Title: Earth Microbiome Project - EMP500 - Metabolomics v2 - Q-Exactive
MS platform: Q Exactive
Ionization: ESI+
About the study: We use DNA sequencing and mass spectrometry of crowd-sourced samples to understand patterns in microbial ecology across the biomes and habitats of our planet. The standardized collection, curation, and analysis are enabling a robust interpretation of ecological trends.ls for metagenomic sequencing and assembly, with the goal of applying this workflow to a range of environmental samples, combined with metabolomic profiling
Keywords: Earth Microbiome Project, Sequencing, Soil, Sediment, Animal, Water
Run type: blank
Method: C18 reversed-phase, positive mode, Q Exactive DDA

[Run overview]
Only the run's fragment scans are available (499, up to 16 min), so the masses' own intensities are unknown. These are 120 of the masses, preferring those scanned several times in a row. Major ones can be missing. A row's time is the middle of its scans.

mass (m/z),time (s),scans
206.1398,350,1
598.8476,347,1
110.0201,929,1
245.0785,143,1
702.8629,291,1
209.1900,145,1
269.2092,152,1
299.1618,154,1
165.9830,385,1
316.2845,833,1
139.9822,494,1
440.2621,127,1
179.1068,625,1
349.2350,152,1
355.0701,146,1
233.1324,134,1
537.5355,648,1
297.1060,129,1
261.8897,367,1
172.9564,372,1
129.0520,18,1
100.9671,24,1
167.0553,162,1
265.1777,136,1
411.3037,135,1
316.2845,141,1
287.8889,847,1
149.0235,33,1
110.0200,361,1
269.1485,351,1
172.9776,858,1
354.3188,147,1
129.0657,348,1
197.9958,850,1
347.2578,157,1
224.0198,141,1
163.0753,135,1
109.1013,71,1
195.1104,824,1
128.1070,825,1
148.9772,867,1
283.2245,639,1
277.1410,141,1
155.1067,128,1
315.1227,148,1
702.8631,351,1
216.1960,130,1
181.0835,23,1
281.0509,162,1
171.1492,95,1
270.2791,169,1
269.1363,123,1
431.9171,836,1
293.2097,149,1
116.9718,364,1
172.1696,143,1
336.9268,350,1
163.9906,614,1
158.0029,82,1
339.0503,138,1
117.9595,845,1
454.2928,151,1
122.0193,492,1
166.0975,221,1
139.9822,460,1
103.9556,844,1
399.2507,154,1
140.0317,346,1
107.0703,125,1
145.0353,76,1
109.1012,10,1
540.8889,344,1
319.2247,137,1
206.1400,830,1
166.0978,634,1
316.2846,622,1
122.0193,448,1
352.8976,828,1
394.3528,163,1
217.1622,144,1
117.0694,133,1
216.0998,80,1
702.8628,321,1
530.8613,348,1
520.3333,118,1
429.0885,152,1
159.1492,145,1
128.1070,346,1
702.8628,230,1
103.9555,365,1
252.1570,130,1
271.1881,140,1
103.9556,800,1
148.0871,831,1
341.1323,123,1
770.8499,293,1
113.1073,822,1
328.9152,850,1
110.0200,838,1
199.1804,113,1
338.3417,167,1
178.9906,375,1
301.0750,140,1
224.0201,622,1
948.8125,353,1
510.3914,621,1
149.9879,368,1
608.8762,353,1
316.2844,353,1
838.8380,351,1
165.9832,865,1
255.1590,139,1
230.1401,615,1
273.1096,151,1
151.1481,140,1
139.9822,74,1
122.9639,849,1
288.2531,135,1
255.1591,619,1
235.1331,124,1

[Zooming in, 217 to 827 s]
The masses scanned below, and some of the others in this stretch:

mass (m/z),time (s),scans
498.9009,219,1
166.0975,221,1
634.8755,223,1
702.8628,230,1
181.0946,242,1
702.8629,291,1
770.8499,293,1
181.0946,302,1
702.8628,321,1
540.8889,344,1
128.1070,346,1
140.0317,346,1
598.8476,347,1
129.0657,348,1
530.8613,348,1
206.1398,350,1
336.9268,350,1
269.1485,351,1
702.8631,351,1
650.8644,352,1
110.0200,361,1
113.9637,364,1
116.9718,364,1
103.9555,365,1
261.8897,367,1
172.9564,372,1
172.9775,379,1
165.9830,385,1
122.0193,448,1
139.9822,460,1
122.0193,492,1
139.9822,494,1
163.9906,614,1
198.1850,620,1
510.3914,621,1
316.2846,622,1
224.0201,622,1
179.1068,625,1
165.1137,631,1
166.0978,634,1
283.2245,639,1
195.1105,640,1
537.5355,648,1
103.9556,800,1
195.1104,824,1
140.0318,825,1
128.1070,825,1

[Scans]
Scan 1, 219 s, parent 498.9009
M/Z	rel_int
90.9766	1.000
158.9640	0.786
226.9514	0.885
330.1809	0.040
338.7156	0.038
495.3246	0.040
Likely salt cluster ion. Confidence 0.96.

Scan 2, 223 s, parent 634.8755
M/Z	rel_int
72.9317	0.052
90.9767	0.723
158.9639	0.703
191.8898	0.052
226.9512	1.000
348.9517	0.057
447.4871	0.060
Likely salt cluster ion. Confidence 0.80.

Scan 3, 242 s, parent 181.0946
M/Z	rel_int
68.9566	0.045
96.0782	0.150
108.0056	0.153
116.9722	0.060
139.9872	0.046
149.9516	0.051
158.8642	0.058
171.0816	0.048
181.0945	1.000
Tentative composition C7H14N2NaO2+. This ion alone may not settle the call.

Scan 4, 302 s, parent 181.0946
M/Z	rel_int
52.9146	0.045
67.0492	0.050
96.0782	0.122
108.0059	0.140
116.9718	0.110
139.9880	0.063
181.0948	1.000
Tentative composition C7H14N2NaO2+. This scan alone may not settle the call.

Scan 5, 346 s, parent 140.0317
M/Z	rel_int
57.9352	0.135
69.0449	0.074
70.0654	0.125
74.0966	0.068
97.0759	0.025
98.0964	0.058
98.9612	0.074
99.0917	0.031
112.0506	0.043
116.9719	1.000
No formula scored well. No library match.

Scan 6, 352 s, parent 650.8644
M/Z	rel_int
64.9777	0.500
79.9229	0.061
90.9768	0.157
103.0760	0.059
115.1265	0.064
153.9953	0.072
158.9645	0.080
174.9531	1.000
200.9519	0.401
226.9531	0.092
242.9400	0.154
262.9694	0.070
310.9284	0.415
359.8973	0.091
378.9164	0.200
Likely inorganic or metal-containing ion. Confidence 0.65.

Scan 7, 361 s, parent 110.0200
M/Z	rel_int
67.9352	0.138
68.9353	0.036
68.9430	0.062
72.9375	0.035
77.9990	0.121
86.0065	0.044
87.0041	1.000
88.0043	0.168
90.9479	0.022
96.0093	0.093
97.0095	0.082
Likely inorganic or metal-containing ion. This scan alone may not settle the call. Confidence 0.90.

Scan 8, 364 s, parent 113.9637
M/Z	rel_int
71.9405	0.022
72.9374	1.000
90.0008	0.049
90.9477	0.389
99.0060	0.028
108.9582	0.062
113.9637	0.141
Reads as iron adduct ion (FeC2H4NO+). Confidence 0.97.

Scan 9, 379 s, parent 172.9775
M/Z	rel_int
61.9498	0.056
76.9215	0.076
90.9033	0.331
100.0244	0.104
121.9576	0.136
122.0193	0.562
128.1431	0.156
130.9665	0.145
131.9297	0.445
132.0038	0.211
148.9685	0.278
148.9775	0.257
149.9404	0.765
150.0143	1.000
Likely inorganic or metal-containing ion. Confidence 0.80.

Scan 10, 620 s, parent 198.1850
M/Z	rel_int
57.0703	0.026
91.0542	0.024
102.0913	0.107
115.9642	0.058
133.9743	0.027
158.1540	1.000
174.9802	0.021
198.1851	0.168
Ion C12H24NO+, likely [M+H]+ of C12H23NO; structure open. Confidence 0.84.
Peaks: m/z 102.0913 C5H12NO+ loss of C7H12 | m/z 158.1540 C9H20NO+ loss of C3H4 | m/z 198.1851 precursor

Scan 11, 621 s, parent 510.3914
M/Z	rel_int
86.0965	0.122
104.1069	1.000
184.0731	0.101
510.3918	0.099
Probably LPC O-18:0, C26H56NO6P, as [M+H]+. Confidence 0.75.
Peaks: m/z 86.0965 C5H12N+ | m/z 104.1069 C5H14NO+ | m/z 184.0731 C5H15NO4P+ | m/z 510.3918 precursor

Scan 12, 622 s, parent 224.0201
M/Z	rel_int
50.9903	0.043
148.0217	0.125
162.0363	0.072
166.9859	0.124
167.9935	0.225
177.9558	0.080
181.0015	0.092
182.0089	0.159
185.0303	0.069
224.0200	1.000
Ion C10H10NOS2+, likely [M+H]+ of C10H9NOS2; structure open. Confidence 0.96.
Candidates for C10H9NOS2 [M+H]+, with the chance of each: 1-(1,3-benzothiazol-2-ylsulfanyl)propan-2-one, CC(=O)CSc1nc2ccccc2s1: 0.60 | something else: 0.40
Peaks: m/z 50.9903 H3OS+ | m/z 148.0217 C8H6NS+ loss of C2H4OS | m/z 162.0363 C9H8NS+ loss of CH2OS | m/z 166.9859 C7H5NS2+• | m/z 167.9935 C7H6NS2+ loss of C3H4O | m/z 181.0015 C8H7NS2+• | m/z 182.0089 C8H8NS2+ loss of C2H2O | m/z 224.0200 precursor

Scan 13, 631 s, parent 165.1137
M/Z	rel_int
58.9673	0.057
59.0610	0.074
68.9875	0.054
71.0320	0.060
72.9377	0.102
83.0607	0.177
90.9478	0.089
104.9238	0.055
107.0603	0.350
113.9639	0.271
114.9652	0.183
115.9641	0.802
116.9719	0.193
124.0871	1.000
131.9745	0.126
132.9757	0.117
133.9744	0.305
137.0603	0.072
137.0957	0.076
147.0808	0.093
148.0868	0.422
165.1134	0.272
Tentative composition C8H13N4+.

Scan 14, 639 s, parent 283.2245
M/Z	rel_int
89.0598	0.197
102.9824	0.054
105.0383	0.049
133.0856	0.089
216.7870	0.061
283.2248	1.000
Fragments with one fitting formula: 133.0856 C6H13O3+, 89.0598 C4H9O2+. No formula scored well. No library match.

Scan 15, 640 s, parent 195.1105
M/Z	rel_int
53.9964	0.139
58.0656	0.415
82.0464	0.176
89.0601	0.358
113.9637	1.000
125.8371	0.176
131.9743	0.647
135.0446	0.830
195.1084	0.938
Fragments with one fitting formula: 89.0601 C4H9O2+, 58.0656 C3H8N+. No formula scored well. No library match.

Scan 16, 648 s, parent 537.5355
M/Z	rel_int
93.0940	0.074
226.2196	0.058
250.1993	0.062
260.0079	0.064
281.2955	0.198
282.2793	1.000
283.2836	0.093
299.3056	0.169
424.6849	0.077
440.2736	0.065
Tentatively N-[2-(hexadecanoylamino)ethyl]hexadecanamide, CCCCCCCCCCCCCCCC(=O)NCCNC(=O)CCCCCCCCCCCCCCC or a related isomer (C34H68N2O2, [M+H]+). Confidence 0.66. Class: Fatty Acyls.
Peaks: m/z 281.2955 C18H37N2+ | m/z 282.2793 C18H36NO+ | m/z 299.3056 C18H39N2O+

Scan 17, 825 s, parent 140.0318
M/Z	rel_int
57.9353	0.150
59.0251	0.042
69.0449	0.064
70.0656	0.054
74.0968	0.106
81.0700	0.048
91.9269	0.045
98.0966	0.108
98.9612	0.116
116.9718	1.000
No formula scored well. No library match.

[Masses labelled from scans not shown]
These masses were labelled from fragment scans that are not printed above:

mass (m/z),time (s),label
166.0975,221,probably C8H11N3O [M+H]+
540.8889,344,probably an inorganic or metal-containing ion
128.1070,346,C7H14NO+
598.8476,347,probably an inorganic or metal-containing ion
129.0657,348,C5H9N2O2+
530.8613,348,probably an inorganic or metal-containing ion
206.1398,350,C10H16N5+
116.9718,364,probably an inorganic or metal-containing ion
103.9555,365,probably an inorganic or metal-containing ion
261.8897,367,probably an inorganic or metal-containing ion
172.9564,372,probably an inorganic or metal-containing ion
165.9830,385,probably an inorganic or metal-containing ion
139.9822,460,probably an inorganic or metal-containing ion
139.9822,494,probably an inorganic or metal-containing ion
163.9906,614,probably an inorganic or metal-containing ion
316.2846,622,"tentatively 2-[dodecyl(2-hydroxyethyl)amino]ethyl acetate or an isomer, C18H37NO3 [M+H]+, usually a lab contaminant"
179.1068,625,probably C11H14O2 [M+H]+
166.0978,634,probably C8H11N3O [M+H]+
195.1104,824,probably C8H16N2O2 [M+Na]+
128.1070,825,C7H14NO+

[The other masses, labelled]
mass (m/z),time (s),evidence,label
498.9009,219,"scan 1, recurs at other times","probably a salt cluster ion (perhaps background, or a peak's tail)"
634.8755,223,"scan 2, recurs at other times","probably a salt cluster ion (perhaps background, or a peak's tail)"
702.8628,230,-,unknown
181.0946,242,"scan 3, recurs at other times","tentatively C7H14N2NaO2+ (perhaps background, or a peak's tail)"
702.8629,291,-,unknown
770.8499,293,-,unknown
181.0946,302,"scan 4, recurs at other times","tentatively C7H14N2NaO2+ (perhaps background, or a peak's tail)"
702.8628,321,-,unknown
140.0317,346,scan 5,unknown
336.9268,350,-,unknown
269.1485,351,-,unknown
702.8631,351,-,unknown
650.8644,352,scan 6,probably an inorganic or metal-containing ion
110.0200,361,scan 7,probably an inorganic or metal-containing ion
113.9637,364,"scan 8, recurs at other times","probably an iron adduct ion (perhaps background, or a peak's tail)"
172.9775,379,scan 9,probably an inorganic or metal-containing ion
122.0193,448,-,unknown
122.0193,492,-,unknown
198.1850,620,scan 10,probably C12H23NO [M+H]+
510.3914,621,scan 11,"likely LPC O-18:0, C26H56NO6P [M+H]+"
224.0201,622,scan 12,probably C10H9NOS2 [M+H]+
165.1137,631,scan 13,tentatively C8H13N4+
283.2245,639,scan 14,unknown
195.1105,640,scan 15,unknown
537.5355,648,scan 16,"tentatively N-[2-(hexadecanoylamino)ethyl]hexadecanamide or an isomer, C34H68N2O2 [M+H]+, usually a lab contaminant"
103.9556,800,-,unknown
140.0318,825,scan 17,unknown